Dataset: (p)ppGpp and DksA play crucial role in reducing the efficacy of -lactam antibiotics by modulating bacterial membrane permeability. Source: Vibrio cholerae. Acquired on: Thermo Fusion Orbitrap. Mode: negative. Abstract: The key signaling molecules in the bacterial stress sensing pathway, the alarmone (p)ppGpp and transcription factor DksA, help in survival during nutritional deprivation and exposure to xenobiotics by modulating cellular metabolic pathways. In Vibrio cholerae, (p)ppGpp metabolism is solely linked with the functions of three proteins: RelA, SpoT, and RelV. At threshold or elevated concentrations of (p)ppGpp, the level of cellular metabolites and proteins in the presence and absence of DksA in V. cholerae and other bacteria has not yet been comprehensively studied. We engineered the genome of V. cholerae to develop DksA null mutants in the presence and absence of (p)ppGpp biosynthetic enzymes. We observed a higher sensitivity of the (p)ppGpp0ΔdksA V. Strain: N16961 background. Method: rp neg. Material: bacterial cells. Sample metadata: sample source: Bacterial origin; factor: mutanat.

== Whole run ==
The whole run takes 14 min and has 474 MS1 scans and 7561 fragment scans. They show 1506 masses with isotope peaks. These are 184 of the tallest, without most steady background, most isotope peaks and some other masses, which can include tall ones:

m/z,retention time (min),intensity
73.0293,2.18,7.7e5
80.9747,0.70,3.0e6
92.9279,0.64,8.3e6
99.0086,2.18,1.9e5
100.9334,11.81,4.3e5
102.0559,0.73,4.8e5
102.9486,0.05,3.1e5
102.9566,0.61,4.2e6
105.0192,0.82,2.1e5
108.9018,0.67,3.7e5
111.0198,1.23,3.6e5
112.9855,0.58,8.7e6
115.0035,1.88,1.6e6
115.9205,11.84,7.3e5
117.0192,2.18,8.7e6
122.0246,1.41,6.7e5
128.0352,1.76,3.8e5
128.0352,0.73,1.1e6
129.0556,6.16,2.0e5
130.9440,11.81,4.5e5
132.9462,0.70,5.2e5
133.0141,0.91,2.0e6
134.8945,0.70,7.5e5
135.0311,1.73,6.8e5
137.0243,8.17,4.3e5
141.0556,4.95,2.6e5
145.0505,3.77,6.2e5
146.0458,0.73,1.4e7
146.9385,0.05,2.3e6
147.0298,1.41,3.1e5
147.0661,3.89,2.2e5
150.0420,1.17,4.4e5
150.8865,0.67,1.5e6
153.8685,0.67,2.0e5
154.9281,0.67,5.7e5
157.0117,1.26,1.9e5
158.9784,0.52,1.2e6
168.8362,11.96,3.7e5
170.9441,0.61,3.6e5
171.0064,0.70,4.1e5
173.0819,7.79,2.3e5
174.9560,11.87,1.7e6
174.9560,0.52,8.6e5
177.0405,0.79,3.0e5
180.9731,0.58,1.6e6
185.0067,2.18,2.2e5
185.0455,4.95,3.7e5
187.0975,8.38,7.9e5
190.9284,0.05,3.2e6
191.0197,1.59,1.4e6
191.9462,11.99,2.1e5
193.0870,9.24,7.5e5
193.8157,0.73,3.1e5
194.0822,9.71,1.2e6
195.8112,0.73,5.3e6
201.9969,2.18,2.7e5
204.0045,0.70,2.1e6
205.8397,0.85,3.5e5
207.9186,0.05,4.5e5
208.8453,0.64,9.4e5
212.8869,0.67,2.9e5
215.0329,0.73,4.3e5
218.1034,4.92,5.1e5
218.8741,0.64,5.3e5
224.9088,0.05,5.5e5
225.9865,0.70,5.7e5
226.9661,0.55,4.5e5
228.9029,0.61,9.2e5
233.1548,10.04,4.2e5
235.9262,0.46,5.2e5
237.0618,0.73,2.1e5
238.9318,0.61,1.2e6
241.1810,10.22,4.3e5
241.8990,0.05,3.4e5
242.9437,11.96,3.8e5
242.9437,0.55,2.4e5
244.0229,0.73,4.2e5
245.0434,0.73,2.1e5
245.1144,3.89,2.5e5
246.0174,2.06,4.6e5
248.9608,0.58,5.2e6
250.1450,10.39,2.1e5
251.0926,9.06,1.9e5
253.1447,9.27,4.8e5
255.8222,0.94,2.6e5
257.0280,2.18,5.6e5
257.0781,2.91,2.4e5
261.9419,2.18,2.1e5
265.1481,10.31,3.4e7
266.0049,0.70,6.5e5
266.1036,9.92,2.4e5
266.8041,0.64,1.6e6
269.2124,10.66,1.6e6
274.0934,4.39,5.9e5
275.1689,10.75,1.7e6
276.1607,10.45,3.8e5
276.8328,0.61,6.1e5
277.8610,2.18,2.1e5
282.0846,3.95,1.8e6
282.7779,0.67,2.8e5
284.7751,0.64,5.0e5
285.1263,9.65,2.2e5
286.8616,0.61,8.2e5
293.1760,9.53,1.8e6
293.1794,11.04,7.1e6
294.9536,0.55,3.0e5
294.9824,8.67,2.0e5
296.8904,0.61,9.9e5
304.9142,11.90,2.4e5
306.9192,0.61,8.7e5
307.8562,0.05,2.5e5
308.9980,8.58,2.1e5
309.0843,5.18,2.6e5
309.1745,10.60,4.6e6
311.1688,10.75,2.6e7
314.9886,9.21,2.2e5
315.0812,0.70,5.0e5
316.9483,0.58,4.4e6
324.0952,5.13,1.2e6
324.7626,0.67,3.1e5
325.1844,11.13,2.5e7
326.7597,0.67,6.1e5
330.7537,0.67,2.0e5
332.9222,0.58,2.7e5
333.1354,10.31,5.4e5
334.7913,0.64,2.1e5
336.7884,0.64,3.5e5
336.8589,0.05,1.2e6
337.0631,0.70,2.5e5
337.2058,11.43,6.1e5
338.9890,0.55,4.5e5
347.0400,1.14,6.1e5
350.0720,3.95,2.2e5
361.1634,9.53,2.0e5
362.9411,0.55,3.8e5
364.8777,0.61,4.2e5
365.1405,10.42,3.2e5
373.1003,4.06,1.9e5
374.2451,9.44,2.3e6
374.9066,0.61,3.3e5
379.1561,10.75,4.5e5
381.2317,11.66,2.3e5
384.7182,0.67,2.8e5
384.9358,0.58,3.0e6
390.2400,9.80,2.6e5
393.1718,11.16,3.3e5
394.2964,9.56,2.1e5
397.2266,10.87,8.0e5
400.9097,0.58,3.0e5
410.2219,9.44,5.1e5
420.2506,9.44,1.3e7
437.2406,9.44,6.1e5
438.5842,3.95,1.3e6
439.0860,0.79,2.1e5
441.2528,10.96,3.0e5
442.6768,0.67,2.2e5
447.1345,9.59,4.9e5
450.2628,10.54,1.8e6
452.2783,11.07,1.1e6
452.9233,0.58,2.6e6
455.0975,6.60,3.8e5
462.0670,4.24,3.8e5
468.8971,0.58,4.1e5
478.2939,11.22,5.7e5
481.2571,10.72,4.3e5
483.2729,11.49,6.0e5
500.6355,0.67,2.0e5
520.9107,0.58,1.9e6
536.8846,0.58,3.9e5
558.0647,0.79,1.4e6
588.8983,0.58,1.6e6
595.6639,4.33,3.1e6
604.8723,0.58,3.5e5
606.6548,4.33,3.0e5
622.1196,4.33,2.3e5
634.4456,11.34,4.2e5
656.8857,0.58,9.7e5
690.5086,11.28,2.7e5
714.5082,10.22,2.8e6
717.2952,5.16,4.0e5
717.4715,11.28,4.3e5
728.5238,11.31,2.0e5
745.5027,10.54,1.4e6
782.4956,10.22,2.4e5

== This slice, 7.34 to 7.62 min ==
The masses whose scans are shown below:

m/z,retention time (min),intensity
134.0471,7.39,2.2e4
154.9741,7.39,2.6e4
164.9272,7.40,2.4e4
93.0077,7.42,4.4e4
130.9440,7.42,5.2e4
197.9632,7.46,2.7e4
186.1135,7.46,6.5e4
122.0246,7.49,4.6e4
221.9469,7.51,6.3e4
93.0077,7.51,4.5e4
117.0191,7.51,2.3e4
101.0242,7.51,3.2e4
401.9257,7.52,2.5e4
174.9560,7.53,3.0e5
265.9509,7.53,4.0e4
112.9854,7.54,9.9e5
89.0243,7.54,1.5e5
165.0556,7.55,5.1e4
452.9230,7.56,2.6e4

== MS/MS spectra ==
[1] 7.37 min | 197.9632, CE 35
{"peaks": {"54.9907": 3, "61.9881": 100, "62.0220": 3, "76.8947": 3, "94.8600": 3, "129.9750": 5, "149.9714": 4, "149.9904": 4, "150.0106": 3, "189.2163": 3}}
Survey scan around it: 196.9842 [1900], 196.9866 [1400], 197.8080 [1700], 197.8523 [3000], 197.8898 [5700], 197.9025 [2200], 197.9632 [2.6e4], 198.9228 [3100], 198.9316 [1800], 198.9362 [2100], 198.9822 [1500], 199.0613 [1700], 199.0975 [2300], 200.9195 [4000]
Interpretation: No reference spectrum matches. Candidate ion formulas, none certain: C3H5NO5PS-, score 0.13.

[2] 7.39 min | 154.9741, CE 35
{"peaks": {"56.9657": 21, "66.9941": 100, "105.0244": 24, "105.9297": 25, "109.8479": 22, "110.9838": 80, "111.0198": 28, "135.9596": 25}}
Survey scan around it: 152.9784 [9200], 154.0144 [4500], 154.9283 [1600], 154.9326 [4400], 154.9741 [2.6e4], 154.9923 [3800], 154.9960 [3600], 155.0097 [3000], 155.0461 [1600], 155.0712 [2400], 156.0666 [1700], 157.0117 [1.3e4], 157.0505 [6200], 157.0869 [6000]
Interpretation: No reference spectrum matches. Formula: undetermined. Mass differences fit CO2 to 110.9838.

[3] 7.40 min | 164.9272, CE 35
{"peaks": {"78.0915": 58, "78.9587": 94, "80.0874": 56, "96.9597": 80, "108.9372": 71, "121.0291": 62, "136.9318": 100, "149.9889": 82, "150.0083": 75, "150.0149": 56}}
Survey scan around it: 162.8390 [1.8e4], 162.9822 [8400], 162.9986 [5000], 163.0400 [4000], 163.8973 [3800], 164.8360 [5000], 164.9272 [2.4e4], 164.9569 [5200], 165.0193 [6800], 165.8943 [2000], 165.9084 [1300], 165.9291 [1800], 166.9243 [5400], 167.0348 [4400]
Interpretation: Likely inorganic or metal-containing ion. A better scan would help confirm this. (p = 0.78)

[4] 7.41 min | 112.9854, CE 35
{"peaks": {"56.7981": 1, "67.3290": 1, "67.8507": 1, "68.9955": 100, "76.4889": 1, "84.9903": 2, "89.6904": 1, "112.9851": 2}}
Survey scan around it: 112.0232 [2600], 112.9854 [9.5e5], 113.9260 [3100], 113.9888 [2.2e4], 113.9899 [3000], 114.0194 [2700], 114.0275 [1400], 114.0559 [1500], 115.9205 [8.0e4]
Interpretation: [M-H]- of C2HF3O2, probably Trifluoroacetic acid, O=C(O)C(F)(F)F. (p = 0.81). Likely class: Carboxylic acids and derivatives.
Peaks: m/z 112.9851 C2F3O2- precursor; m/z 68.9955 CF3- loss of CO2
Structure candidates for C2HF3O2 [M-H]-, most likely first: Trifluoroacetic acid, O=C(O)C(F)(F)F, p=0.81; not listed, p=0.19

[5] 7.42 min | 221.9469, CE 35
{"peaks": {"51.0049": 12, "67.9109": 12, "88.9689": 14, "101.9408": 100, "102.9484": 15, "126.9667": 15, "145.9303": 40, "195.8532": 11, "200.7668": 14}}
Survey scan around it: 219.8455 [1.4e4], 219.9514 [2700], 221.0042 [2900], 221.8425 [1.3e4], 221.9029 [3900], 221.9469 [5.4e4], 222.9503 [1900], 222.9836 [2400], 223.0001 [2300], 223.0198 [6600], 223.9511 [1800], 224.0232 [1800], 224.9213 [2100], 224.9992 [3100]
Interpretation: Likely inorganic or metal-containing ion. (p = 0.80)

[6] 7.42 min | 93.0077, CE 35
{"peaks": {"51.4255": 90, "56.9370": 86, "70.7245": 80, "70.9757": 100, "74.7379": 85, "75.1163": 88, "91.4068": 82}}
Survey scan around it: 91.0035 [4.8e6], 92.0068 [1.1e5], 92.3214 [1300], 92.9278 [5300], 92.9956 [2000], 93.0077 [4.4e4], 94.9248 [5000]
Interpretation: Likely inorganic or metal-containing ion. (p = 0.80)

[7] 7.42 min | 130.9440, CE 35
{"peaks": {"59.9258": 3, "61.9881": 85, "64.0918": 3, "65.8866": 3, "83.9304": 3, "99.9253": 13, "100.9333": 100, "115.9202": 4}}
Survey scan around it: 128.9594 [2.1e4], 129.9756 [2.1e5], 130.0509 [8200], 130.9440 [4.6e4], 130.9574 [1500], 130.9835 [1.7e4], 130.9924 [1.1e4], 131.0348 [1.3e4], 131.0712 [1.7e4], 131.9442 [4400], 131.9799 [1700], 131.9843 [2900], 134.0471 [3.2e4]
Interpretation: Likely inorganic or metal-containing ion. (p = 0.80) The spectrum may be mixed.

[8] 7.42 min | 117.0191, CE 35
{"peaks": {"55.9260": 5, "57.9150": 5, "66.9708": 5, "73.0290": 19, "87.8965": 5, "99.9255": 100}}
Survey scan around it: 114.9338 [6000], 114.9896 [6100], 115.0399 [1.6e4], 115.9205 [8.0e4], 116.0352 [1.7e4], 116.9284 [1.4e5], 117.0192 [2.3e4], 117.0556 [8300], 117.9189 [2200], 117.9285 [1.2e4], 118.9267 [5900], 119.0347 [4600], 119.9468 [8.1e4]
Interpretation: The ion is C4H5O4-. Some main peaks are unassigned, so the spectrum may be mixed. The spectrum may be mixed.

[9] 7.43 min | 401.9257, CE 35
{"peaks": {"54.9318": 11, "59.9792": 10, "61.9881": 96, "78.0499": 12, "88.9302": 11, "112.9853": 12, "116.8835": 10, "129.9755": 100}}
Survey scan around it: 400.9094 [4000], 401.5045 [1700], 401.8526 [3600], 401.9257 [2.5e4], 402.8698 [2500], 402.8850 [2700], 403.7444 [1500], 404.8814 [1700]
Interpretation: Reads as salt cluster ion (C5H5NO13Na5-). (p = 0.97)

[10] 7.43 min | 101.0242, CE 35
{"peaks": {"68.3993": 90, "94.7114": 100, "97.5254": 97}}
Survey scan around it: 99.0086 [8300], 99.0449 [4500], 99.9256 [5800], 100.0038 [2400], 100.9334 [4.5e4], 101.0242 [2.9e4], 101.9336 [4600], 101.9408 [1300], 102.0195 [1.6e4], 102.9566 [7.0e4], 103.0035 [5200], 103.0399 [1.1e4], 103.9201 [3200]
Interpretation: The ion is C4H5O3-. A better scan would help confirm this. Some main peaks are unassigned, so the spectrum may be mixed. The spectrum may be mixed.

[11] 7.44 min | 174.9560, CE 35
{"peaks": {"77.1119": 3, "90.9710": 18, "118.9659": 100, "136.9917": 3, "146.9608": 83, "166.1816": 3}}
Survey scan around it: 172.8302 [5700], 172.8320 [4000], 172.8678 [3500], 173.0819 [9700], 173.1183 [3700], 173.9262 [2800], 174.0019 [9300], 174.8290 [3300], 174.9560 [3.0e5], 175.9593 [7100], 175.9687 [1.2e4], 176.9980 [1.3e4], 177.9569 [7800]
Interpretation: Reads as calcium adduct ion (CaC3H3O6-). (p = 0.89)

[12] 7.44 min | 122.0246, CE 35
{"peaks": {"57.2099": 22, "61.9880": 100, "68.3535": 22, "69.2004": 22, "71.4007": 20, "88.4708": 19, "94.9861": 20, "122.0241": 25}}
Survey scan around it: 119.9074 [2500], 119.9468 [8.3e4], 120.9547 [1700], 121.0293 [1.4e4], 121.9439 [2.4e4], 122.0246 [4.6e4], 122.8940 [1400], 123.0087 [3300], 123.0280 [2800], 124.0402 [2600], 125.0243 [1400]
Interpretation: Tentative composition C6H4NO2-. A better scan would help confirm this. Some main peaks are unassigned, so the spectrum may be mixed.

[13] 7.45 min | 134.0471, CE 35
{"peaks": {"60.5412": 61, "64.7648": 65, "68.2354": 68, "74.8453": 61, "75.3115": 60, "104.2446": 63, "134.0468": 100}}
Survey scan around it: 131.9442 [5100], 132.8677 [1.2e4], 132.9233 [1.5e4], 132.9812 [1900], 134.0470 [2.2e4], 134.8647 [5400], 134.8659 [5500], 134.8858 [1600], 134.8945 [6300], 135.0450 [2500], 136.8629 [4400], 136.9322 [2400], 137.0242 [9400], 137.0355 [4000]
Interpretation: Tentative composition C5H4N5-. A better scan would help confirm this. Some main peaks are unassigned, so the spectrum may be mixed.

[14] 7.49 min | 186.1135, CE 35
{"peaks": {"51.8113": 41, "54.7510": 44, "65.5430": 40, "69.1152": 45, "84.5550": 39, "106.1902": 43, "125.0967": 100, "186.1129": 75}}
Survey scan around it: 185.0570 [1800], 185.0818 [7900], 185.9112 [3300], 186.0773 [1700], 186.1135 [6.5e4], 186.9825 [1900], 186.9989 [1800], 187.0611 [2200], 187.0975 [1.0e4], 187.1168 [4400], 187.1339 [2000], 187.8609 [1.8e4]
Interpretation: Tentative composition C9H16NO3-. A better scan would help confirm this. Some main peaks are unassigned, so the spectrum may be mixed.

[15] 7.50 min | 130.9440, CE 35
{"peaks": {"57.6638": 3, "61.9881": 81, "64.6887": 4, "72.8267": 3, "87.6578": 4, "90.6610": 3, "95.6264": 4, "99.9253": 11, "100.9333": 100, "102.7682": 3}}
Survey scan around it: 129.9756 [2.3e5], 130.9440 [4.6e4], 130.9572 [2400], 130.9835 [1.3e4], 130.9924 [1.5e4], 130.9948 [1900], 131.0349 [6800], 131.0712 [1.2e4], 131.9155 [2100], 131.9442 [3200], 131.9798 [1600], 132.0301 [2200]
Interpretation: Likely inorganic or metal-containing ion. (p = 0.80) The spectrum may be mixed.

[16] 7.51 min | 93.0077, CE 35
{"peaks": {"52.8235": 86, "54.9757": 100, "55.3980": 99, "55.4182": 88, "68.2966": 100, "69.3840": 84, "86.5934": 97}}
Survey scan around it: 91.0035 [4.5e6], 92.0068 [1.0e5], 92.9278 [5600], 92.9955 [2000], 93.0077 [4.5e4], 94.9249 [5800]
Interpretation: Likely inorganic or metal-containing ion. A better scan would help confirm this. (p = 0.78)

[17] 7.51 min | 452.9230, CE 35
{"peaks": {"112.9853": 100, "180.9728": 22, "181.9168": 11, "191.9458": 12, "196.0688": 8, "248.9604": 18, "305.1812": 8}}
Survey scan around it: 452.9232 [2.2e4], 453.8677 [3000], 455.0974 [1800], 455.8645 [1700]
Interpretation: Likely inorganic or metal-containing ion. (p = 0.80)

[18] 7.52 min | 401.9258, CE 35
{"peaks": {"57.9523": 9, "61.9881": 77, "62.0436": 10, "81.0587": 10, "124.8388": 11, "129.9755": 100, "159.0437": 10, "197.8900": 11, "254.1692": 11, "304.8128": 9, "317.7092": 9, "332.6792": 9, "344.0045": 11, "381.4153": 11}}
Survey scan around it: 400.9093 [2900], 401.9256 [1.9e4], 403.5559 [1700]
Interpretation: Reads as salt cluster ion (C5H5NO13Na5-). (p = 0.97)

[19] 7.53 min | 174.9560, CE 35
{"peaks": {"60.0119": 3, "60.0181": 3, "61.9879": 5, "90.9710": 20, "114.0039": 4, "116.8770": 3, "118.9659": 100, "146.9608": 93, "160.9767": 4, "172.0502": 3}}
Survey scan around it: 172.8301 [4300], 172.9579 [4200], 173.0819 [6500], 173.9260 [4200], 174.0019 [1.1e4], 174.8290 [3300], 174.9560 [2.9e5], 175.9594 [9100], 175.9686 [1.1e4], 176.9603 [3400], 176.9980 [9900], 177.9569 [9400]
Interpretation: Reads as calcium adduct ion (CaC3H3O6-). (p = 0.89)

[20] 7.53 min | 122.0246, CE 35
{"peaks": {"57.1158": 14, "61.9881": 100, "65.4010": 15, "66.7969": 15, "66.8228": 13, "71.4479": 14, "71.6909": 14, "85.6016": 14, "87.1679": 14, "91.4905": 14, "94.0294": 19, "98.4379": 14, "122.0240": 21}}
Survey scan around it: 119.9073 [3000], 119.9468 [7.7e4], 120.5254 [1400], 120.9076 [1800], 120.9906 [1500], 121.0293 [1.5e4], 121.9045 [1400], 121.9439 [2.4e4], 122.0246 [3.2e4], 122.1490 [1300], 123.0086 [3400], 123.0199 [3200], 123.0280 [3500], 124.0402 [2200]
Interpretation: Tentative composition C6H4NO2-. Some main peaks are unassigned, so the spectrum may be mixed.

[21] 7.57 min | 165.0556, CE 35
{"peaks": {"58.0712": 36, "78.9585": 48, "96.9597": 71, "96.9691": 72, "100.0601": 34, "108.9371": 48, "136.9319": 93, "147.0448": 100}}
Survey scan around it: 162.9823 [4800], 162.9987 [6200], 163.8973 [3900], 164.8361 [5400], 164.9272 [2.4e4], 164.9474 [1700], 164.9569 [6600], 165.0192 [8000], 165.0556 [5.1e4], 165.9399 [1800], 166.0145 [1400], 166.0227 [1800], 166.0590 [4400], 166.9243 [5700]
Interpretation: The ion is C9H9O3-. Some main peaks are unassigned, so the spectrum may be mixed.

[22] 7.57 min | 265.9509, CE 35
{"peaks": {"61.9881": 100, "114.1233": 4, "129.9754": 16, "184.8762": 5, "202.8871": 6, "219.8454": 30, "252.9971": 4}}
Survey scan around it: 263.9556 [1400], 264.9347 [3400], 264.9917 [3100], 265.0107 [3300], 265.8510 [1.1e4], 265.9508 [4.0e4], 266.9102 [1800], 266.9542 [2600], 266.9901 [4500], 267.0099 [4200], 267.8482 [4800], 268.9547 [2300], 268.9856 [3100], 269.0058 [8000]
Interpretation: Reads as salt cluster ion (C3H3NO9Na3-). (p = 0.97)

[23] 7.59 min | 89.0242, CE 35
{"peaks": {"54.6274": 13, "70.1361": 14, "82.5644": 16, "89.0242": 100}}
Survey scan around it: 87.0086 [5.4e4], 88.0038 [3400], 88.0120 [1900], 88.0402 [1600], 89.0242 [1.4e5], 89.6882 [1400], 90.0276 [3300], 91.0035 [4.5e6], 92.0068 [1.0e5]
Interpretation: Tentative composition C3H5O3-. May be an in-source fragment.

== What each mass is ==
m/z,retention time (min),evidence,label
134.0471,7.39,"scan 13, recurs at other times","tentatively C5H4N5- (the spectrum may be mixed) (perhaps background, or a peak's tail)"
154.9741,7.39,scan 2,unassigned
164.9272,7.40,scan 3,probably an inorganic or metal-containing ion
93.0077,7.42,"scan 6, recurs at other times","probably an inorganic or metal-containing ion (perhaps background, or a peak's tail)"
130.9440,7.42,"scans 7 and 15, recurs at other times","probably an inorganic or metal-containing ion (perhaps background, or a peak's tail)"
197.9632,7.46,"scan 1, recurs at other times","unassigned (perhaps background, or a peak's tail)"
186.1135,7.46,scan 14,tentatively C9H16NO3- (the spectrum may be mixed)
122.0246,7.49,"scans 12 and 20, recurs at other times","tentatively C6H4NO2- (the spectrum may be mixed) (perhaps background, or a peak's tail)"
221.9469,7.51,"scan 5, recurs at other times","probably an inorganic or metal-containing ion (perhaps background, or a peak's tail)"
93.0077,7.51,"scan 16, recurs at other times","probably an inorganic or metal-containing ion (perhaps background, or a peak's tail)"
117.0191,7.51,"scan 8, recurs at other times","probably C4H5O4- (the spectrum may be mixed) (perhaps background, or a peak's tail)"
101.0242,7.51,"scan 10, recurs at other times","probably C4H5O3- (the spectrum may be mixed) (perhaps background, or a peak's tail)"
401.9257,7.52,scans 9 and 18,probably a salt cluster ion
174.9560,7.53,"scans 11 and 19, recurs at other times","probably a calcium adduct ion (perhaps background, or a peak's tail)"
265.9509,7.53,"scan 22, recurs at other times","probably a salt cluster ion (perhaps background, or a peak's tail)"
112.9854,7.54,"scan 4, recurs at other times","likely Trifluoroacetic acid, C2HF3O2 [M-H]-, usually a lab contaminant (perhaps background, or a peak's tail)"
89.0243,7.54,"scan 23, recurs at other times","tentatively C3H5O3- (perhaps background, or a peak's tail)"
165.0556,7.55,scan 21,probably C9H9O3- (the spectrum may be mixed)
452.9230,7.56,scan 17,probably an inorganic or metal-containing ion